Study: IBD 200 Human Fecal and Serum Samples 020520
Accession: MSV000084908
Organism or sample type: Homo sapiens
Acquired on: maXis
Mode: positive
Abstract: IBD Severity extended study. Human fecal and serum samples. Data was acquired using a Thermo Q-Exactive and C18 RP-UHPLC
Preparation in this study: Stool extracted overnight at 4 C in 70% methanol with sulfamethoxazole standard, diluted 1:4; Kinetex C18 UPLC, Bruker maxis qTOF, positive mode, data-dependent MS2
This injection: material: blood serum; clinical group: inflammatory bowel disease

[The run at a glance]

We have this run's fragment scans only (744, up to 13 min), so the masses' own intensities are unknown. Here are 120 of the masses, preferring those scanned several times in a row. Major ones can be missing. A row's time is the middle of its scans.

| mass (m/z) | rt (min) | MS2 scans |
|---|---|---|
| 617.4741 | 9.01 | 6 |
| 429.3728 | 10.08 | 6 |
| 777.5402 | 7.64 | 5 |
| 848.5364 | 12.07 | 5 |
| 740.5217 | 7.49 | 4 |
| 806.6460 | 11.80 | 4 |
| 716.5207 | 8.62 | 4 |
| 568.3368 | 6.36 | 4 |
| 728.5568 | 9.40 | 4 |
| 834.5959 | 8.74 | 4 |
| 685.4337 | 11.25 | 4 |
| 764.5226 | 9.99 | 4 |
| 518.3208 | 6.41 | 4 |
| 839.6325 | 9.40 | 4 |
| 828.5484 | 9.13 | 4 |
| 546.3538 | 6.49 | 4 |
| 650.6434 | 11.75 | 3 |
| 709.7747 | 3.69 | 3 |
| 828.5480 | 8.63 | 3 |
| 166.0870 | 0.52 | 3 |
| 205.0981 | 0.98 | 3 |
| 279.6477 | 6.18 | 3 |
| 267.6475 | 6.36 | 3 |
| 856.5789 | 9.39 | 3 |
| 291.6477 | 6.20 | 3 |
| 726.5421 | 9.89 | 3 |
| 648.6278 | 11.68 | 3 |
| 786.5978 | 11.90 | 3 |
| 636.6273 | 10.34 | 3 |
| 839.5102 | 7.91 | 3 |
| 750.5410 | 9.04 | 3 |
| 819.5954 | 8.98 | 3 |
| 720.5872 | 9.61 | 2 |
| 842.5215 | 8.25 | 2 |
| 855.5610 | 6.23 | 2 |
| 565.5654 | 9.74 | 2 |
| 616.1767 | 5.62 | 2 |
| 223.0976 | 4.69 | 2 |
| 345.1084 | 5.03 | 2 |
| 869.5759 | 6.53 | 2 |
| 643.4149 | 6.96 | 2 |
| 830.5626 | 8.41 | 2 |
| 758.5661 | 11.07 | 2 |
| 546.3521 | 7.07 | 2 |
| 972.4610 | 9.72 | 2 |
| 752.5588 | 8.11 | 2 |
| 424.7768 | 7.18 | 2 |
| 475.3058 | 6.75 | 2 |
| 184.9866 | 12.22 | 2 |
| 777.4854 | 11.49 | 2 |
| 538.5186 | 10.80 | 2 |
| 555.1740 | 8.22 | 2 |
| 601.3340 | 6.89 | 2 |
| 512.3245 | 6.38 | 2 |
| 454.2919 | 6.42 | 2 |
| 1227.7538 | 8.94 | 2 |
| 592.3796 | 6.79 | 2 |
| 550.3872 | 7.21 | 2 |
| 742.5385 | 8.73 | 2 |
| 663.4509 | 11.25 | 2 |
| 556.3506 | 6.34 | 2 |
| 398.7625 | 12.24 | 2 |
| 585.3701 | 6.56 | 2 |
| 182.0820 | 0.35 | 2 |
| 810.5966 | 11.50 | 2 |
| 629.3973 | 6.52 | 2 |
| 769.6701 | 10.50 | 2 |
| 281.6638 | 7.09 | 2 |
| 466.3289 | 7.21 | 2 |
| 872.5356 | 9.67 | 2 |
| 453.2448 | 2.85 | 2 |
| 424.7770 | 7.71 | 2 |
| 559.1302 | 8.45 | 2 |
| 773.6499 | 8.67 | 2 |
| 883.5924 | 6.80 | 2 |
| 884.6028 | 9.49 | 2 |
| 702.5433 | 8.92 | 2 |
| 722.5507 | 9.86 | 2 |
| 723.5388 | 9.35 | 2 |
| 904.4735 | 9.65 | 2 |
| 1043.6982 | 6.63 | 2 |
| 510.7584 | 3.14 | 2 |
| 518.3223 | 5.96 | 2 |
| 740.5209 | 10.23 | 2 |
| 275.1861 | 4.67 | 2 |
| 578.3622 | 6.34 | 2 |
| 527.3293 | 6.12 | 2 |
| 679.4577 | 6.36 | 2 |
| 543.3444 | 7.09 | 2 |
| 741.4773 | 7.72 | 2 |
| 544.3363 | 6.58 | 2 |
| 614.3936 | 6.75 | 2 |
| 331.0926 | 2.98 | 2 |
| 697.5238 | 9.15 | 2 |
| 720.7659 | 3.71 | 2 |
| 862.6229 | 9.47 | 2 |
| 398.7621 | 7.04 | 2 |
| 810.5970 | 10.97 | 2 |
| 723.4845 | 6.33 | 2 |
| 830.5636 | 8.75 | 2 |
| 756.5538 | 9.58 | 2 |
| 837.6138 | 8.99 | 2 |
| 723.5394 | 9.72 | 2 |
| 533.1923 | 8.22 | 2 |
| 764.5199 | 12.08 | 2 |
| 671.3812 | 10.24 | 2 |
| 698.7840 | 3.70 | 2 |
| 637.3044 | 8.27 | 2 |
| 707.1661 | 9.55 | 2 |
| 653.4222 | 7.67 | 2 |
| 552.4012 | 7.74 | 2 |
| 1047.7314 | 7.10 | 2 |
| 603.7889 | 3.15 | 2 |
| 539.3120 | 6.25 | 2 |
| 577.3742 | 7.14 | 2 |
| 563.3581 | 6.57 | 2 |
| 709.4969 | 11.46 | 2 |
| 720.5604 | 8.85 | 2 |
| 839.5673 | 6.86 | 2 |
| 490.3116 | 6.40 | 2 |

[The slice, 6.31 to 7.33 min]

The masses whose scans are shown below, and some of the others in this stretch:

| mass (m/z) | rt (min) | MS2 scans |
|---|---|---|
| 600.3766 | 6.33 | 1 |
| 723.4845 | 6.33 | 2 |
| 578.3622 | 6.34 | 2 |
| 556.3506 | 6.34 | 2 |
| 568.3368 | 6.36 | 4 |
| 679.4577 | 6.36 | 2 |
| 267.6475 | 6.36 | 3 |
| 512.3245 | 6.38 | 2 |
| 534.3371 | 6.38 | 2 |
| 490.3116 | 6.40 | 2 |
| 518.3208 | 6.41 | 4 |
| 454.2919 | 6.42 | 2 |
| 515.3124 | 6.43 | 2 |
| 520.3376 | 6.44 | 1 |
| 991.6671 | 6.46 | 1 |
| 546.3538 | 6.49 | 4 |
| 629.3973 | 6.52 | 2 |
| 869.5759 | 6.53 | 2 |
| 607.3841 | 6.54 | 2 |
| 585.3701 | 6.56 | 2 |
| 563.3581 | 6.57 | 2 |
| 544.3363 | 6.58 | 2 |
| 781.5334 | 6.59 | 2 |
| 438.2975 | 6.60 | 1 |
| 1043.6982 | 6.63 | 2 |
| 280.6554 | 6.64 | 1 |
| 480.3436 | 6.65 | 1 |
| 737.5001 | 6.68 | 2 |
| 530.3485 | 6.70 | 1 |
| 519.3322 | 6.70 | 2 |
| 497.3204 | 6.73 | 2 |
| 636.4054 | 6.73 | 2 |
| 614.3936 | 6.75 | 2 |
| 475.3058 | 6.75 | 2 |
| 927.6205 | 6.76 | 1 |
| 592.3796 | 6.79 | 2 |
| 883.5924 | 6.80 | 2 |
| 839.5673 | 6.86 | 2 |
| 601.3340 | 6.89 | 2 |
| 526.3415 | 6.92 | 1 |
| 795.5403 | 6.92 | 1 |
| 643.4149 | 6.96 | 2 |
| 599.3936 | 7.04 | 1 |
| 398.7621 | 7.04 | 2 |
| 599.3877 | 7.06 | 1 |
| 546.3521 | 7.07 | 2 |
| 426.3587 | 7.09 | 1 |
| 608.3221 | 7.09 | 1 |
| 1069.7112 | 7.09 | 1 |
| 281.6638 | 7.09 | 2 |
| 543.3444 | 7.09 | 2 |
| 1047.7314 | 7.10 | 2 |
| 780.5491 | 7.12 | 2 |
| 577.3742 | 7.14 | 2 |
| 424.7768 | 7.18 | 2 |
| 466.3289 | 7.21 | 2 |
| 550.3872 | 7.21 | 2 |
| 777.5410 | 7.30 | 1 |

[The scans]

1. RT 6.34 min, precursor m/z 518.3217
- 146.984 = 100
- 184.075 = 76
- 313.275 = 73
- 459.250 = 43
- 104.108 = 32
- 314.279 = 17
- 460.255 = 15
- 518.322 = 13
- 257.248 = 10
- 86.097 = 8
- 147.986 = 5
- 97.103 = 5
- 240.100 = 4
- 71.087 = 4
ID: Tentative: LPC 16:0 (C24H50NO7P, [M+Na]+).
Peak assignments:
  71.087 = C5H11+
  86.097 = C5H12N+
  97.103 = C7H13+
  104.108 = C5H14NO+
  146.984 = C2H5NaO4P+
  313.275 = C19H37O3+
  459.250 = C21H41NaO7P+ (C3H9N lost)
  518.322 = precursor

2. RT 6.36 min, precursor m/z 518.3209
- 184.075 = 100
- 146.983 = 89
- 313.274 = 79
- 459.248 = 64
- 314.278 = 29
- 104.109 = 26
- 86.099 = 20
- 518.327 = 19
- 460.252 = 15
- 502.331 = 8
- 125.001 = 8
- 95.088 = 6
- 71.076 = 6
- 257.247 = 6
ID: Composition C24H50NNaO7P+; not identified further.
Peak assignments:
  95.088 = C7H11+
  104.109 = C5H14NO+
  146.983 = C2H5NaO4P+
  313.274 = C19H37O3+
  518.327 = precursor

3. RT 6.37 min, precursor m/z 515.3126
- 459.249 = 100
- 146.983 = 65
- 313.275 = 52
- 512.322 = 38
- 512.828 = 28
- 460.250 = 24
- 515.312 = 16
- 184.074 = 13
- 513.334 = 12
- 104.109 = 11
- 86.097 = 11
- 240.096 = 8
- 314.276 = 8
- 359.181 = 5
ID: Fragments with one fitting formula: 104.109 C5H14NO+, 86.097 C5H12N+.

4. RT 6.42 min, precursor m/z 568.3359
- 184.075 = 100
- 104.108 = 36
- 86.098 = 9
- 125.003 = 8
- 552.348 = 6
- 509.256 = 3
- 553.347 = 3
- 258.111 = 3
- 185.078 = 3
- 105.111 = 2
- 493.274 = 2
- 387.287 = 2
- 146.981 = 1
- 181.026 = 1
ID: [M+H]+ of LPC 22:6, C30H50NO7P; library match, given at the level the spectrum supports.
Peak assignments:
  86.098 = C5H12N+
  104.108 = C5H14NO+
  181.026 = C5H10O5P+
  258.111 = C8H21NO6P+

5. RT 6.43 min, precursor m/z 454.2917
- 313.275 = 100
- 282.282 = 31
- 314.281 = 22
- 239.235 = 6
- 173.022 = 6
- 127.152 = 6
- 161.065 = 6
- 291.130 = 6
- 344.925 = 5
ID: Fragments are those of a lysophosphatidylethanolamine. Mass fits LPE 16:0, C21H44NO7P, as [M+H]+.
Peak assignments:
  173.022 = C3H10O6P+
  282.282 = C18H36NO+
  313.275 = C19H37O3+

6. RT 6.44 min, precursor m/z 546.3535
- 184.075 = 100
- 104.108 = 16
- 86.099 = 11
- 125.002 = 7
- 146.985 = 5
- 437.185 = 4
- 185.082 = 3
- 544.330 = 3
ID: Likely the lipid LPC 20:3 (C28H52NO7P, [M+H]+).
Peak assignments:
  104.108 = C5H14NO+
  125.002 = C2H6O4P+
  146.985 = C4H4O4P+

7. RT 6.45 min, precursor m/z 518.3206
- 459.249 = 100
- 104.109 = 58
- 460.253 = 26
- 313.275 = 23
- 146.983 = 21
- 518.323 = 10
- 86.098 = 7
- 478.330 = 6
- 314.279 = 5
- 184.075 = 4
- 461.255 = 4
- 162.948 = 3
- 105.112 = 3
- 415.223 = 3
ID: Tentative: LPC 16:0 (C24H50NO7P, [M+Na]+).
Peak assignments:
  86.098 = C5H12N+
  104.109 = C5H14NO+
  146.983 = C2H5NaO4P+
  313.275 = C19H37O3+
  415.223 = C19H37NaO6P+
  459.249 = C21H41NaO7P+ (C3H9N lost)
  518.323 = precursor

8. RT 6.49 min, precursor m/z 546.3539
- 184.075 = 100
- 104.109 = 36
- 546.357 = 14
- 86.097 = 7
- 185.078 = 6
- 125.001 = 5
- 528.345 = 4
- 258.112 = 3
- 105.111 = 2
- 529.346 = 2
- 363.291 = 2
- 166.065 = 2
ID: LPC 20:3, C28H52NO7P, [M+H]+; lysophosphatidylcholine by its class-specific fragments.
Peak assignments:
  86.097 = C5H12N+
  104.109 = C5H14NO+
  125.001 = C2H6O4P+
  546.357 = precursor

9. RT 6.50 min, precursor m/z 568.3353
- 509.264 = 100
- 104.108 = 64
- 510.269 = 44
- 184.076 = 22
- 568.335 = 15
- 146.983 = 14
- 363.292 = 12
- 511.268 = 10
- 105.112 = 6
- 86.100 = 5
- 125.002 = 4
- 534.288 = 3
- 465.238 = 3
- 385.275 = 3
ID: Ion C28H52NNaO7P+, likely [M+Na]+ of C28H52NO7P; structure open.
Peak assignments:
  104.108 = C5H14NO+
  146.983 = C2H5NaO4P+
  509.264 = C25H43NaO7P+ (C3H9N lost)

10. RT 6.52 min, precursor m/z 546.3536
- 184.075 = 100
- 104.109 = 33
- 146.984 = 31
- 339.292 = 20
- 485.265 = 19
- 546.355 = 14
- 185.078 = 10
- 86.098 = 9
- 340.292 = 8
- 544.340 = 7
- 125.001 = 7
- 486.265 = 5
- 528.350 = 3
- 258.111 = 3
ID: Likely the lipid LPC 20:3 (C28H52NO7P, [M+H]+).
Peak assignments:
  86.098 = C5H12N+
  104.109 = C5H14NO+
  125.001 = C2H6O4P+
  339.292 = C21H39O3+
  546.355 = precursor

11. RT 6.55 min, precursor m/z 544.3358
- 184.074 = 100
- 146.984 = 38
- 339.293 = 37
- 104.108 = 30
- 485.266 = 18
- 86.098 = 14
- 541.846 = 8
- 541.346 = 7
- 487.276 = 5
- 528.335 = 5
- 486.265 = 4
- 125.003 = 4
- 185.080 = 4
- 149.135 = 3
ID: Composition C26H52NNaO7P+; not identified further.
Peak assignments:
  86.098 = C5H12N+
  104.108 = C5H14NO+
  146.984 = C2H5NaO4P+
  485.266 = C23H43NaO7P+ (C3H9N lost)
  486.265 = C22H42NNaO7P+ (C4H10 lost)

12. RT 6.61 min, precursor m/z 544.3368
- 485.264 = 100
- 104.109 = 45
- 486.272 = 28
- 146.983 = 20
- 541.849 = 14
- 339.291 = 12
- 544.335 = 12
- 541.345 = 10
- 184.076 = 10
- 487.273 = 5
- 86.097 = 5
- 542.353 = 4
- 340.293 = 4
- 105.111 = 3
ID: Level 3: C26H52NO7P | [M+Na]+ | LPC 18:1 or isomer.
Peak assignments:
  86.097 = C5H12N+
  104.109 = C5H14NO+
  146.983 = C2H5NaO4P+
  485.264 = C23H43NaO7P+ (C3H9N lost)

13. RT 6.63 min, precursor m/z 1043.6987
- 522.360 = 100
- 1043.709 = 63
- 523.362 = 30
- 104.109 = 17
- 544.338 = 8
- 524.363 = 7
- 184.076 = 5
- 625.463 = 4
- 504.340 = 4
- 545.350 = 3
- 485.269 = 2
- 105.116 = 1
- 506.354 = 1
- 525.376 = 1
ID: Comes out with scan 12, and the two masses fit one molecule, C26H52NO7P, as [M+Na]+ there and [2M+H]+ here. That would make the ion C52H105N2O14P2+.

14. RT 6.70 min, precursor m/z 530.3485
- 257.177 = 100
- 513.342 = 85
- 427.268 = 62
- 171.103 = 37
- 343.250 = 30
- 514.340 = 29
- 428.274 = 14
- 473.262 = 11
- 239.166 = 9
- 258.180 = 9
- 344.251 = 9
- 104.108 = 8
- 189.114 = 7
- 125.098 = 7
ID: Fragments with one fitting formula: 125.098 C8H13O+, 104.108 C5H14NO+.

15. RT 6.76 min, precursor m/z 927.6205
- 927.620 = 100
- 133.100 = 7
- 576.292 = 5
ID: Ion formula probably C46H93N2O12P2+. This ion alone may not settle the call.

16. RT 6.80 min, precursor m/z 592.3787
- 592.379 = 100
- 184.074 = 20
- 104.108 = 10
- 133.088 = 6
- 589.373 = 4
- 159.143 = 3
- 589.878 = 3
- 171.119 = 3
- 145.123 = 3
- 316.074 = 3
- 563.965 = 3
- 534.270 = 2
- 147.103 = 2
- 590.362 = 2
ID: Fragments with one fitting formula: 171.119 C13H15+, 104.108 C5H14NO+.

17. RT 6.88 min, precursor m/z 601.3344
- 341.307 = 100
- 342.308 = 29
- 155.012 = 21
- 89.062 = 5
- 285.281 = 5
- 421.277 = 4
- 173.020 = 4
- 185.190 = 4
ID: Likely the lipid LPI 18:0 (C27H53O12P, [M+H]+).
Peak assignments:
  89.062 = C4H9O2+
  155.012 = C3H8O5P+
  285.281 = C18H37O2+
  341.307 = C21H41O3+
  421.277 = C21H42O6P+

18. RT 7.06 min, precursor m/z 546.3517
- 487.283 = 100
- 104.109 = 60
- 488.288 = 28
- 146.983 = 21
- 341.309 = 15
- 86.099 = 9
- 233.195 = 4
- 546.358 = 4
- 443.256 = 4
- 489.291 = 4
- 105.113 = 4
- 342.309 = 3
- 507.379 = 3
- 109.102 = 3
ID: C26H54NO7P, seen as [M+Na]+: LPC 18:0.
Peak assignments:
  104.109 = C5H14NO+
  109.102 = C8H13+
  146.983 = C2H5NaO4P+
  341.309 = C21H41O3+
  487.283 = C23H45NaO7P+ (C3H9N lost)
  546.358 = precursor

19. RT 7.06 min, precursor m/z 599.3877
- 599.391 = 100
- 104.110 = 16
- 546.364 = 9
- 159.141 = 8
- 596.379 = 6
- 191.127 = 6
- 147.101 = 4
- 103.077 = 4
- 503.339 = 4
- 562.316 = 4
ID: Fragments with one fitting formula: 159.141 C9H19O2+, 103.077 C5H11O2+.

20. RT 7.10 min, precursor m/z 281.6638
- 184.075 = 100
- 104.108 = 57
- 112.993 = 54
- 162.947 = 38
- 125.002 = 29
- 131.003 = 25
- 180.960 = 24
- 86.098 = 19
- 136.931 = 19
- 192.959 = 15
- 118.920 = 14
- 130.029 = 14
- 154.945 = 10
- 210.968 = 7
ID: No annotation.

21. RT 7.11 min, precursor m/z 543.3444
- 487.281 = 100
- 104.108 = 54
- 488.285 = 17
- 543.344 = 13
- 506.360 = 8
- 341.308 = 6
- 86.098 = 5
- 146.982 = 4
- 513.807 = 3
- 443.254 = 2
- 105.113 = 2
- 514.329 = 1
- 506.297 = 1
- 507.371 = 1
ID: Fragments with one fitting formula: 104.108 C5H14NO+, 86.098 C5H12N+.

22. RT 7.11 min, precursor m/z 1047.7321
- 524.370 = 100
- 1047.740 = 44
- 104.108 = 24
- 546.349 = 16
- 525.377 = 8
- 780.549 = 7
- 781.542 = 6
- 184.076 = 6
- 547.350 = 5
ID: Elutes with scan 18, and the two masses fit one molecule, C26H54NO7P, as [M+Na]+ there and [2M+H]+ here. That would make the ion C52H109N2O14P2+.

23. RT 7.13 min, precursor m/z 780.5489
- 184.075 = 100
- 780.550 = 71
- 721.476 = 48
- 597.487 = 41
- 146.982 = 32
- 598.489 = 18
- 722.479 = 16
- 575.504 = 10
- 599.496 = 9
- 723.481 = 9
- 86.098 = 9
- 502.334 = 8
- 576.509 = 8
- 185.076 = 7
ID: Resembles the [M+Na]+ spectrum of PC 34:1 (m/z 782.5670); the precursor differs by -H2. So [M+Na]+ of C42H80NO8P. The link is tentative.
Peak assignments:
  146.982 = C2H5NaO4P+
  780.550 = precursor

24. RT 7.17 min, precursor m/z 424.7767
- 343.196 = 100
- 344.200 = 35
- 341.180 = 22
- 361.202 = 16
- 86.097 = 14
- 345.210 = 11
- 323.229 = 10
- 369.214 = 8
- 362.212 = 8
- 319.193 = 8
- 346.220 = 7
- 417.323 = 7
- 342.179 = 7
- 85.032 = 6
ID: Fragments with one fitting formula: 86.097 C5H12N+.

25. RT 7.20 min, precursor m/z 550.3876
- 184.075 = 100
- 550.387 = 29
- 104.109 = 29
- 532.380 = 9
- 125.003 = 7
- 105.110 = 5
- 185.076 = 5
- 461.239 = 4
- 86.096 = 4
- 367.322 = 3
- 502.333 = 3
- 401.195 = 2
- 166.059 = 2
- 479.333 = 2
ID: Lipid: LPC 20:1 (C28H56NO7P, [M+H]+). The chain is known only by its carbons and double bonds.
Peak assignments:
  104.109 = C5H14NO+
  532.380 = C28H55NO6P+ (H2O lost)
  550.387 = precursor

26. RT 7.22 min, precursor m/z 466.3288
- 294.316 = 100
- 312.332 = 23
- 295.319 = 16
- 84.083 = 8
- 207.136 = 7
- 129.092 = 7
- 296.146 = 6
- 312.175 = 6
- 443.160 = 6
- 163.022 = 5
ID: Ion C23H49NO6P+, likely [M+H]+ of C23H48NO6P; structure open.
Peak assignments:
  84.083 = C5H10N+
  129.092 = C7H13O2+
  294.316 = C20H40N+
  312.332 = C20H42NO+
Structure candidates for C23H48NO6P [M+H]+, most likely first:
  CCCCCCCCC=CCCCCCCCCNCCOP(=O)(O)OCC(O)CO (in silico): 9%
  other: 91%

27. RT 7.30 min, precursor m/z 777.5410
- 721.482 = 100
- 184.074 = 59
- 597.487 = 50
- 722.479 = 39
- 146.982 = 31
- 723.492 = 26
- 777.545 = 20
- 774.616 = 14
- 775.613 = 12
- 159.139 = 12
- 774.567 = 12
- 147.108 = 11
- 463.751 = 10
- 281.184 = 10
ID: Precursor loses C4H8 to 721.482, C6H12O6 to 597.487.

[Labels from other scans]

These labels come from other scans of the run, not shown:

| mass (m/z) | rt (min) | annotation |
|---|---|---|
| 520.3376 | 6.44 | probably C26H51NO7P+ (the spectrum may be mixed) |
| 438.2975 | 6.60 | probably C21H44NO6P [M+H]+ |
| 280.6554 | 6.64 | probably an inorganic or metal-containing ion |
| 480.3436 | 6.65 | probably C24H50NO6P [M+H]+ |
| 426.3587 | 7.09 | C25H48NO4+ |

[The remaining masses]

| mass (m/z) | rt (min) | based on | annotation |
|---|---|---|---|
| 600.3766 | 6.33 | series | likely a PEG-type polymer or detergent, in a series with steps of C2H4O |
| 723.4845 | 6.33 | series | likely a PEG-type polymer or detergent, in a series with steps of C2H4O |
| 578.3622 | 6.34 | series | likely a PEG-type polymer or detergent, in a series with steps of C2H4O |
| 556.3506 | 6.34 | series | likely a PEG-type polymer or detergent, in a series with steps of C2H4O |
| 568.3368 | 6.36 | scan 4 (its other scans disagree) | putatively LPC 22:6, C30H50NO7P [M+H]+ |
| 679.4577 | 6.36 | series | likely a PEG-type polymer or detergent, in a series with steps of C2H4O |
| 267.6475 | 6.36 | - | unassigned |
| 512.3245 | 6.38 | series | likely a PEG-type polymer or detergent, in a series with steps of C2H4O |
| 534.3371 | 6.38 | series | likely a PEG-type polymer or detergent, in a series with steps of C2H4O |
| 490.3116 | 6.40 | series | likely a PEG-type polymer or detergent, in a series with steps of C2H4O |
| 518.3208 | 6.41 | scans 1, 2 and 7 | tentatively LPC 16:0 or an isomer, C24H50NO7P [M+Na]+ |
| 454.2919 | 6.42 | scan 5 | LPE 16:0, C21H44NO7P [M+H]+ |
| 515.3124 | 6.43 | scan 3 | unassigned |
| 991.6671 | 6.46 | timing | probably [2M+H]+ of the molecule that gives 518.3208 (tentatively LPC 16:0 or an isomer) |
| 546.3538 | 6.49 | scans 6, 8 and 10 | likely LPC 20:3, C28H52NO7P [M+H]+ |
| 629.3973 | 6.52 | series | likely a PEG-type polymer or detergent, in a series with steps of C2H4O |
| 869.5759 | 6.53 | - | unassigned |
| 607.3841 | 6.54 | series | likely a PEG-type polymer or detergent, in a series with steps of C2H4O |
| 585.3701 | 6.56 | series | likely a PEG-type polymer or detergent, in a series with steps of C2H4O |
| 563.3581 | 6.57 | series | likely a PEG-type polymer or detergent, in a series with steps of C2H4O |
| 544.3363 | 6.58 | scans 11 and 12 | tentatively LPC 18:1 or an isomer, C26H52NO7P [M+Na]+ |
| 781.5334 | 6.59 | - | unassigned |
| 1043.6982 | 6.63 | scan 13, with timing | probably [2M+H]+ of the molecule that gives 544.3363 (tentatively LPC 18:1 or an isomer) |
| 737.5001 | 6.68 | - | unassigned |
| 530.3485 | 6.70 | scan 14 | unassigned |
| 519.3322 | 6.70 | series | likely a PEG-type polymer or detergent, in a series with steps of C2H4O |
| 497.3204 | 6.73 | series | likely a PEG-type polymer or detergent, in a series with steps of C2H4O |
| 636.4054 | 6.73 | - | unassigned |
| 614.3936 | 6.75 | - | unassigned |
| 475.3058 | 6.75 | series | likely a PEG-type polymer or detergent, in a series with steps of C2H4O |
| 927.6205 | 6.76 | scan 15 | tentatively C46H93N2O12P2+ |
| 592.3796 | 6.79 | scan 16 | unassigned |
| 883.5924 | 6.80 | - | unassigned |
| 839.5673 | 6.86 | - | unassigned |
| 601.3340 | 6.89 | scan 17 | likely LPI 18:0, C27H53O12P [M+H]+ |
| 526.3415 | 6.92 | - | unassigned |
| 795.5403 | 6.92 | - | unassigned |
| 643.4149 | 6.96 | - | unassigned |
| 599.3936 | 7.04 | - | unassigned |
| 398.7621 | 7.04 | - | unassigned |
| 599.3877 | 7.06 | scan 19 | unassigned |
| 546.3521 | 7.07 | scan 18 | putatively LPC 18:0, C26H54NO7P [M+Na]+ |
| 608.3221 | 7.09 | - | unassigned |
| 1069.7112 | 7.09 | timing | probably [2M+Na]+ of the molecule that gives 546.3521 (putatively LPC 18:0) |
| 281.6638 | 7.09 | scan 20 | unassigned |
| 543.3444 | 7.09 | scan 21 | unassigned |
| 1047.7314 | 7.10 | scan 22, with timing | probably [2M+H]+ of the molecule that gives 546.3521 (putatively LPC 18:0) |
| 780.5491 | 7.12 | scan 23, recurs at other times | probably C42H80NO8P [M+Na]+ (perhaps background, or a peak's tail) |
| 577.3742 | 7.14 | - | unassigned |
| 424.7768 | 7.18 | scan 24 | unassigned |
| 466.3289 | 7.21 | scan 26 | probably C23H48NO6P [M+H]+ |
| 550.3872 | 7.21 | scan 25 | LPC 20:1, C28H56NO7P [M+H]+ |
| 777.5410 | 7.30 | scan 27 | unassigned |

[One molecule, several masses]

- At 6.41 min, 2 masses probably come from one molecule, tentatively LPC 16:0 or an isomer (C24H50NO7P): 518.3208 [M+Na]+ and 991.6671 [2M+H]+.
- At 6.58 min, 2 masses probably come from one molecule, tentatively LPC 18:1 or an isomer (C26H52NO7P): 544.3363 [M+Na]+ and 1043.6982 [2M+H]+.
- At 7.07 min, 3 masses probably come from one molecule, putatively LPC 18:0 (C26H54NO7P): 546.3521 [M+Na]+, 1047.7314 [2M+H]+ and 1069.7112 [2M+Na]+.